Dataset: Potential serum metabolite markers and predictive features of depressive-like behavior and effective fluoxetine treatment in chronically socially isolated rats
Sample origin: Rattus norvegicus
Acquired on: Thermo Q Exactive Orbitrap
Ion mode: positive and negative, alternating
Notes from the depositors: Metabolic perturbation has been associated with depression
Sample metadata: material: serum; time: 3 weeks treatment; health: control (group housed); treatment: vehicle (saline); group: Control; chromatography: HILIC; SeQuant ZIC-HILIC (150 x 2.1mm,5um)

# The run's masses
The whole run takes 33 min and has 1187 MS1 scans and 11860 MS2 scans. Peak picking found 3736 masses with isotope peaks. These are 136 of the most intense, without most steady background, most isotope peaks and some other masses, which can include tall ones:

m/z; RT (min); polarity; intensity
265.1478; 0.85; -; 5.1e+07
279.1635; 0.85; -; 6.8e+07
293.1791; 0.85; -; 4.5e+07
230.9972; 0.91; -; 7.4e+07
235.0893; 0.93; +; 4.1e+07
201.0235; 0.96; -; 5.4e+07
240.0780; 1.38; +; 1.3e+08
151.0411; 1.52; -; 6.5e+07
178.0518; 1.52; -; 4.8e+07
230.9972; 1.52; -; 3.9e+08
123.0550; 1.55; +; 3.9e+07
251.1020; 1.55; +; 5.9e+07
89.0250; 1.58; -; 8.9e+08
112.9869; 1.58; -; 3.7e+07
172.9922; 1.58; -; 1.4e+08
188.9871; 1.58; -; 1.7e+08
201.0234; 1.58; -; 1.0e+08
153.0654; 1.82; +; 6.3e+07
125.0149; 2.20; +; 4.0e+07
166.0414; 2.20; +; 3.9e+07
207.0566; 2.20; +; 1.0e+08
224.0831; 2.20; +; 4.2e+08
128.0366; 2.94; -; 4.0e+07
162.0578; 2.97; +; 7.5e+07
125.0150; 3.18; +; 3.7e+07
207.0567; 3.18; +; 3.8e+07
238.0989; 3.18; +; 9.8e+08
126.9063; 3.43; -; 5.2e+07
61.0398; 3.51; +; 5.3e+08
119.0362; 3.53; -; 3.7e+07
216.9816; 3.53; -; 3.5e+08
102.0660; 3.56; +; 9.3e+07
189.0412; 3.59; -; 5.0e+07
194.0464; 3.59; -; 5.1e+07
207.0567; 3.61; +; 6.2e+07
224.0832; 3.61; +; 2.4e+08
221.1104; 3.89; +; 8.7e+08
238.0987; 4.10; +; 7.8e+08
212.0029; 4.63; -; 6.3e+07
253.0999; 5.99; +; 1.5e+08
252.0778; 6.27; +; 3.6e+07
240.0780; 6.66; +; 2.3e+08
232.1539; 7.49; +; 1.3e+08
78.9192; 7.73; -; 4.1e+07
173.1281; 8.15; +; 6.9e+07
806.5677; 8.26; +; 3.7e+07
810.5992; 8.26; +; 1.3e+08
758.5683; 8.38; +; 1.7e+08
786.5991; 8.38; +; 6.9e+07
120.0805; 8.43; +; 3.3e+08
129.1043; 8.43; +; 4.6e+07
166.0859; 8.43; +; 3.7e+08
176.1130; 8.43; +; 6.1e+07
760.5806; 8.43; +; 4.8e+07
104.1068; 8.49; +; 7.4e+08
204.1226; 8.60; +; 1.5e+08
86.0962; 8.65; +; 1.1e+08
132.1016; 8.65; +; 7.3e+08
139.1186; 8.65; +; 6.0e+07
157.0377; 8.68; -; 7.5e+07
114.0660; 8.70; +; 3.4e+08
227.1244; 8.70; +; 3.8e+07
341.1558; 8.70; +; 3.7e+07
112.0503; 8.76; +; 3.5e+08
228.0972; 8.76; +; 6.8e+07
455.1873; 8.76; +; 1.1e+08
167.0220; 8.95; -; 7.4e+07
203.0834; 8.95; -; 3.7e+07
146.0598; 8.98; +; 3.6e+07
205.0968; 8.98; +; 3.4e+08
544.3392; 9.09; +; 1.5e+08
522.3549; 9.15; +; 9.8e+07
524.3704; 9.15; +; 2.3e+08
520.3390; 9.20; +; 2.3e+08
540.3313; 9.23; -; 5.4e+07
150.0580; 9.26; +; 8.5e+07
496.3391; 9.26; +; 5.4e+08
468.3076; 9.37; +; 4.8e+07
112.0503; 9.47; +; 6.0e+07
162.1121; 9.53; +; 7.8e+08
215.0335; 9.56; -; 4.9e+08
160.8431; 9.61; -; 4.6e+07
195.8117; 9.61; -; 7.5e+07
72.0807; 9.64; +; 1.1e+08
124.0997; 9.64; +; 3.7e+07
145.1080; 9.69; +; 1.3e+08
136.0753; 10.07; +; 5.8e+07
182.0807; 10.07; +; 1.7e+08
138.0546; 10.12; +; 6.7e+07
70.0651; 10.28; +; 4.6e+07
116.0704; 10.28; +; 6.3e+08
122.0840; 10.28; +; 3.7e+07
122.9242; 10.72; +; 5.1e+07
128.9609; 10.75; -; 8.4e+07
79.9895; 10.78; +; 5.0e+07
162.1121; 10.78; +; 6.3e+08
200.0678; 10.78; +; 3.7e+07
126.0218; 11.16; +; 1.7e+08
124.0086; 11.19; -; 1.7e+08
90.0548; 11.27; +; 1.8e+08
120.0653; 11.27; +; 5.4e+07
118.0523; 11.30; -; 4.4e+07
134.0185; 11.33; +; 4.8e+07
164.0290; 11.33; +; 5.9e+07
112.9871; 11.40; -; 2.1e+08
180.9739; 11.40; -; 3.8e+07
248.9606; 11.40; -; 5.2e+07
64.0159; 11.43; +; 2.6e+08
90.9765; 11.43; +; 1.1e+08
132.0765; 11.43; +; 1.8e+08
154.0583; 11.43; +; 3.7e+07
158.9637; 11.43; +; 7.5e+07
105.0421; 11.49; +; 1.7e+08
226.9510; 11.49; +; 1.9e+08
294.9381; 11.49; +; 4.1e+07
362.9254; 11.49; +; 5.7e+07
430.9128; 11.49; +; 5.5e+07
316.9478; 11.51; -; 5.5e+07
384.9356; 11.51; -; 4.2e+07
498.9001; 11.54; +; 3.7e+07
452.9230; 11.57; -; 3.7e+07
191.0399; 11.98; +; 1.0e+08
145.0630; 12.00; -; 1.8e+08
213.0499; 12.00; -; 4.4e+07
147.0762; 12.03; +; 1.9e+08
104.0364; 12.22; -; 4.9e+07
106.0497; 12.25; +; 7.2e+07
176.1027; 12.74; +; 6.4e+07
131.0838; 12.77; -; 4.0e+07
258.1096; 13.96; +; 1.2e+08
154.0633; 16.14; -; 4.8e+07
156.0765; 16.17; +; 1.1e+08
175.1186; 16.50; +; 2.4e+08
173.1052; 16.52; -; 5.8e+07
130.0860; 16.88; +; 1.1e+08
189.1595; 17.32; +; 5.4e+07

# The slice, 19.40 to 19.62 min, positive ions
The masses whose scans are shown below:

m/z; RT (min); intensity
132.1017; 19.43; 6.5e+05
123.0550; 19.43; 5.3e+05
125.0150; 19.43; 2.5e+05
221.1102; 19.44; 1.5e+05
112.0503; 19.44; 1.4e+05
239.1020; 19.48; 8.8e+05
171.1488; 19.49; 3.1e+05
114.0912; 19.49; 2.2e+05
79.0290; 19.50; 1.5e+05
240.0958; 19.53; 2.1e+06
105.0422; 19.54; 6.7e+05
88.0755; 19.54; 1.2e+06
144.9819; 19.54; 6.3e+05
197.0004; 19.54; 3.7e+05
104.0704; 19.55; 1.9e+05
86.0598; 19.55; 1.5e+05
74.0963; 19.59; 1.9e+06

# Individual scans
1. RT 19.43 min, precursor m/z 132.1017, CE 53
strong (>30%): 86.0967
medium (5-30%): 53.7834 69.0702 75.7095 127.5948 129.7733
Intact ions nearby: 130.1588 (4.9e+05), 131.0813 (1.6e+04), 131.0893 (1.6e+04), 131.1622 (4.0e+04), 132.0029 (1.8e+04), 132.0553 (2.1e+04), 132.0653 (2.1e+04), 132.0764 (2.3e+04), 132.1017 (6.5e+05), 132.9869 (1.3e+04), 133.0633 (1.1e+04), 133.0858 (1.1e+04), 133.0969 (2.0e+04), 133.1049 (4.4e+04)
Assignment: Likely formula C6H13NO2 ([M+H]+, ion C6H14NO2+). Class: Carboxylic acids and derivatives.
Peak assignments:
69.0702: C5H9+ loss of CH5NO2
86.0967: C5H12N+ loss of CH2O2
Structure candidates for C6H13NO2 [M+H]+, most likely first:
Isoleucine, CCC(C)C(N)C(=O)O 15%
Norleucine, CCCCC(N)C(=O)O 6%
something else 79%

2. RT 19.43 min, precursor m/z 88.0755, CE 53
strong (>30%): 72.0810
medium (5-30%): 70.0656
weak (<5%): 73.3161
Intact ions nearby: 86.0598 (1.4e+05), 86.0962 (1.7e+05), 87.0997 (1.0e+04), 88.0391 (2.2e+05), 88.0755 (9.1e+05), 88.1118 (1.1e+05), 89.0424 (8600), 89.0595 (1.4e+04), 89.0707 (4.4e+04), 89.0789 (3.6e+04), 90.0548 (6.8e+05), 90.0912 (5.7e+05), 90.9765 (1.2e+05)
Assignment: Likely formula C4H9NO ([M+H]+, ion C4H10NO+).

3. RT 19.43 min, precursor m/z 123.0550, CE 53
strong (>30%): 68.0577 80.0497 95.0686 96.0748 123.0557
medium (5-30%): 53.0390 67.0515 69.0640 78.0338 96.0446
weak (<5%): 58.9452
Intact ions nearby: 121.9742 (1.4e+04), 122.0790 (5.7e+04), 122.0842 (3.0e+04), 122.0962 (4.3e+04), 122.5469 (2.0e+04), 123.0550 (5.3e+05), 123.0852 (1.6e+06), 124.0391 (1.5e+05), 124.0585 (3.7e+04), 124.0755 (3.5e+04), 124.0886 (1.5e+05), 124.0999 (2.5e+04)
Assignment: Ion formula C6H7N2O+; adduct and structure open. The spectrum may be mixed.

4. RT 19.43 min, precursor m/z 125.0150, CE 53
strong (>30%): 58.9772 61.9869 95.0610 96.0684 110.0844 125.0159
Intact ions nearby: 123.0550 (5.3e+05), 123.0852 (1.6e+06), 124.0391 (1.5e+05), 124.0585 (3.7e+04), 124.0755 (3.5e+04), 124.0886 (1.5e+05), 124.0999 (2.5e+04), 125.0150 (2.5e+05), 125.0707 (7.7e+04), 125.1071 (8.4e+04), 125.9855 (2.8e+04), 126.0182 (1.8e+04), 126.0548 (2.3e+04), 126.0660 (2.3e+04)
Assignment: Ion formula C7H6Cl+; adduct and structure open. A better scan would help confirm this.

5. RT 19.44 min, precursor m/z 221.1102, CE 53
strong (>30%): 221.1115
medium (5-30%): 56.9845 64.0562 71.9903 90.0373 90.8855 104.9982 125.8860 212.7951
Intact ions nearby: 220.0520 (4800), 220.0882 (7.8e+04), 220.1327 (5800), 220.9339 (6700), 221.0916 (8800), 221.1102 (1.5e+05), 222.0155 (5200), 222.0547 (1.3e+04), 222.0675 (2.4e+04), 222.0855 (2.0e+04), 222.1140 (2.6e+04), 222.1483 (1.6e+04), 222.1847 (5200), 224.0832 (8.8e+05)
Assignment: [M+H]+ of C12H16N2S; best candidate, uncertain: Xylazine, Cc1cccc(C)c1NC1=NCCCS1.

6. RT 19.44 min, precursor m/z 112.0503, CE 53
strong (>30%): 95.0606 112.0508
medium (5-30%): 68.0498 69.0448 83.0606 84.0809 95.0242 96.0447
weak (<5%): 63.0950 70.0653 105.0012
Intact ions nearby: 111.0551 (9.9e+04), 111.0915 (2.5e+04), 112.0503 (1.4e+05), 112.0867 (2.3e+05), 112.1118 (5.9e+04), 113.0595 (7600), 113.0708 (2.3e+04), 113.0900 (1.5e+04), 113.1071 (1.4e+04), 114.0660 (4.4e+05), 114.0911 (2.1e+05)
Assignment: Likely formula C4H5N3O ([M+H]+, ion C4H6N3O+). Much of the strong signal is not assigned to this ion. The spectrum may be mixed.

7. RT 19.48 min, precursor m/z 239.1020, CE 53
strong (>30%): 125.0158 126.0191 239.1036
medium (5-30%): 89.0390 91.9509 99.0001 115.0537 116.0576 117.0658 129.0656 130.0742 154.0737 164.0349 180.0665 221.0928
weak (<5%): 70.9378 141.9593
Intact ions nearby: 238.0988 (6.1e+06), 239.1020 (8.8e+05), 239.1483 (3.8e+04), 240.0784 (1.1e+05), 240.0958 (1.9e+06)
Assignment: Ion formula C13H17ClNO+; adduct and structure open. What was isolated is the M+1 isotope of that ion.

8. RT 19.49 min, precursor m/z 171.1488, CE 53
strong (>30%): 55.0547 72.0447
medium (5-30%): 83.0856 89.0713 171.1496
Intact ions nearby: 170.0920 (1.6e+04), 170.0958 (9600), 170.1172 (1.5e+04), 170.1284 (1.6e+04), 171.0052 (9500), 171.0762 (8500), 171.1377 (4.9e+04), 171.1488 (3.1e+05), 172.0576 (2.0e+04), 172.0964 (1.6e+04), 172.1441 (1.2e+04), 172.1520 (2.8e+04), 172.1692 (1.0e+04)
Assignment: [M+H]+ of C9H18N2O; best candidate, uncertain: 3-Cyclohexyl-1,1-dimethylurea, CN(C)C(=O)NC1CCCCC1.
Peak assignments:
55.0547: C4H7+
72.0447: C3H6NO+ loss of C6H13N
83.0856: C6H11+ loss of C3H8N2O
89.0713: C3H9N2O+ loss of C6H10
171.1496: C9H19N2O+ (precursor)
Structure candidates for C9H18N2O [M+H]+, most likely first:
3-Cyclohexyl-1,1-dimethylurea, CN(C)C(=O)NC1CCCCC1 52%
something else 48%

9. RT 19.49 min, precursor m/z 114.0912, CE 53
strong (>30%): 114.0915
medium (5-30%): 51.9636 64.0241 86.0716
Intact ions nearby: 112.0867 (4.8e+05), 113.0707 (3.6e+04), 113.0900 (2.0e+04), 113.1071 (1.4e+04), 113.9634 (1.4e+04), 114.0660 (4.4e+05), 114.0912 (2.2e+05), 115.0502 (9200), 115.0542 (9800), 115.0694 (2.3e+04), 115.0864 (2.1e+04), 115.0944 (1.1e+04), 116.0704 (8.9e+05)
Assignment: Ion formula probably C6H12NO+. The spectrum may be mixed.

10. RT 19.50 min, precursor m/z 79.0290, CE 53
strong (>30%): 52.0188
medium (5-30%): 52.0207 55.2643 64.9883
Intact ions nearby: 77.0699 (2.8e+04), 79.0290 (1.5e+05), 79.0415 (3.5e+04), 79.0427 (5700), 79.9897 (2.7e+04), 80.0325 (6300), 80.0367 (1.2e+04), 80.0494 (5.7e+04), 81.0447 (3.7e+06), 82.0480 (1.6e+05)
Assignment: Likely formula C4H2N2 ([M+H]+, ion C4H3N2+).
Peak assignments:
52.0188: C3H2N+ loss of HCN
Structure candidates for C4H2N2 [M+H]+, most likely first:
fumaronitrile, N#CC=CC#N 12%
something else 88%

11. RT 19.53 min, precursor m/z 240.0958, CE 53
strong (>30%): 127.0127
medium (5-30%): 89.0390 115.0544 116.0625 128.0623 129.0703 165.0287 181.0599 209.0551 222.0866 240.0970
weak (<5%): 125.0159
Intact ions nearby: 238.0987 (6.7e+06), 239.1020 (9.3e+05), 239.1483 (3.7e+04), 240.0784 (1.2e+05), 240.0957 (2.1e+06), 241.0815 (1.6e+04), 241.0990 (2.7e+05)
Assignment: Ion formula C13H17ClNO+; adduct and structure open. What was isolated is the M+2 isotope of that ion.

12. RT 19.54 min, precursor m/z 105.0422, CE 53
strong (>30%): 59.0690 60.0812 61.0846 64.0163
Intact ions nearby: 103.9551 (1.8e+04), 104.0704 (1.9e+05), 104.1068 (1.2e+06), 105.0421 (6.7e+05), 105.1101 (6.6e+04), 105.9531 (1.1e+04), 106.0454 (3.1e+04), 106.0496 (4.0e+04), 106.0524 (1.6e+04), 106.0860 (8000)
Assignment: Ion formula C4H6N2Na+; adduct and structure open. This ion alone may not settle the call.

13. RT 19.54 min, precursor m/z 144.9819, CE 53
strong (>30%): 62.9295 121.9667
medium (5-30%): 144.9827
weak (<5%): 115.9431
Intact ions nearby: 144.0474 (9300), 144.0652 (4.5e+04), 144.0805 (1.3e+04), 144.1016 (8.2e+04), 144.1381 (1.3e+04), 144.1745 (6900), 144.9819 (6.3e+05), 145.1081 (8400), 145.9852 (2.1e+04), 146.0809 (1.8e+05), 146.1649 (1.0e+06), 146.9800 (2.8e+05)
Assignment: Likely inorganic or metal-containing ion.

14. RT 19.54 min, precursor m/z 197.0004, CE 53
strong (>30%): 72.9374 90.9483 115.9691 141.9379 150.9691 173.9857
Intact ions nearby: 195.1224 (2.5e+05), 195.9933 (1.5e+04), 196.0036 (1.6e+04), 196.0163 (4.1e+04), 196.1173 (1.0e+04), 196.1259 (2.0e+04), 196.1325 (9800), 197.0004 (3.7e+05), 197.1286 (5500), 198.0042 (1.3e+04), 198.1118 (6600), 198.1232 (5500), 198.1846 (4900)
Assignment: Likely inorganic or metal-containing ion.

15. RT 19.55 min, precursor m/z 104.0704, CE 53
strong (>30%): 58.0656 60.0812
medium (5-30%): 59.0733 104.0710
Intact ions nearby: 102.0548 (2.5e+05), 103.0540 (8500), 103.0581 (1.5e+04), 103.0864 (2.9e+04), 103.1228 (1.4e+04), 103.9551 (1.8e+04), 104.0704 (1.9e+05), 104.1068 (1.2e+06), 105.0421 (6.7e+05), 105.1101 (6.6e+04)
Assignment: Likely formula C4H9NO2 ([M+H]+, ion C4H10NO2+). The spectrum may be mixed.
Peak assignments:
58.0656: C3H8N+ loss of CH2O2
60.0812: C3H10N+ loss of CO2
104.0710: C4H10NO2+ (precursor)

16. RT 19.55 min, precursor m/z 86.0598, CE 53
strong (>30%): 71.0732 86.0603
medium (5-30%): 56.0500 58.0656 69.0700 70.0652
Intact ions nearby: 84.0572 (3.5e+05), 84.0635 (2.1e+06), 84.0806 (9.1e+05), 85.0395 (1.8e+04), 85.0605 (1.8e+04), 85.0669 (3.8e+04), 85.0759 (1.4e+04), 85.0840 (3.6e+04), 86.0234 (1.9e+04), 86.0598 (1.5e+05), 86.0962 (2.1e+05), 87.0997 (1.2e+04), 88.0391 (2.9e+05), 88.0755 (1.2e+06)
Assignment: Likely formula C4H7NO ([M+H]+, ion C4H8NO+). The spectrum may be mixed.

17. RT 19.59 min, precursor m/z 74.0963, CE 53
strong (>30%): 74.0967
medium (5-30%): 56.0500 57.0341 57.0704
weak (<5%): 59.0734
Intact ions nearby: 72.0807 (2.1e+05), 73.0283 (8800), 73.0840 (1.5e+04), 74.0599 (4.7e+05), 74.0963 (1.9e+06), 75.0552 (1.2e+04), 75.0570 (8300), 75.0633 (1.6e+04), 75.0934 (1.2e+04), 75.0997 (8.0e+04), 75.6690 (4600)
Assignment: Ion formula C4H12N+; adduct and structure open.

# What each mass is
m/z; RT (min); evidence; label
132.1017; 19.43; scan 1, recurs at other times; probably C6H13NO2 [M+H]+ (perhaps background, or a peak's tail)
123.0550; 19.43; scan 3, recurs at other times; probably C6H7N2O+ (the spectrum may be mixed) (perhaps background, or a peak's tail)
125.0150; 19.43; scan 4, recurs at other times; probably C7H6Cl+ (perhaps background, or a peak's tail)
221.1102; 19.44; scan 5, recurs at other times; tentatively Xylazine, C12H16N2S [M+H]+ (perhaps background, or a peak's tail)
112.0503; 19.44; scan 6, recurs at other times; probably C4H5N3O [M+H]+ (the spectrum may be mixed) (perhaps background, or a peak's tail)
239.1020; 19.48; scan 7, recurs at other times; perhaps an isotope peak of C13H17ClNO+ (perhaps background, or a peak's tail)
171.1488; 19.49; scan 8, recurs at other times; tentatively 3-Cyclohexyl-1,1-dimethylurea, C9H18N2O [M+H]+ (perhaps background, or a peak's tail)
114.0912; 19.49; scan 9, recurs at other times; tentatively C6H12NO+ (the spectrum may be mixed) (perhaps background, or a peak's tail)
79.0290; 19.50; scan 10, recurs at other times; probably C4H2N2 [M+H]+ (perhaps background, or a peak's tail)
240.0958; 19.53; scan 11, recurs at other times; perhaps an isotope peak of C13H17ClNO+ (perhaps background, or a peak's tail)
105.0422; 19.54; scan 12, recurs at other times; probably C4H6N2Na+ (perhaps background, or a peak's tail)
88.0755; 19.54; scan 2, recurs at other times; probably C4H9NO [M+H]+ (perhaps background, or a peak's tail)
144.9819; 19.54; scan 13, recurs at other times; probably an inorganic or metal-containing ion (perhaps background, or a peak's tail)
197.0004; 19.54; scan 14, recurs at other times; probably an inorganic or metal-containing ion (perhaps background, or a peak's tail)
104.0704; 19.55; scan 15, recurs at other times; probably C4H9NO2 [M+H]+ (the spectrum may be mixed) (perhaps background, or a peak's tail)
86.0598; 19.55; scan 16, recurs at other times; probably C4H7NO [M+H]+ (the spectrum may be mixed) (perhaps background, or a peak's tail)
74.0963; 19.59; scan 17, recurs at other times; probably C4H12N+ (perhaps background, or a peak's tail)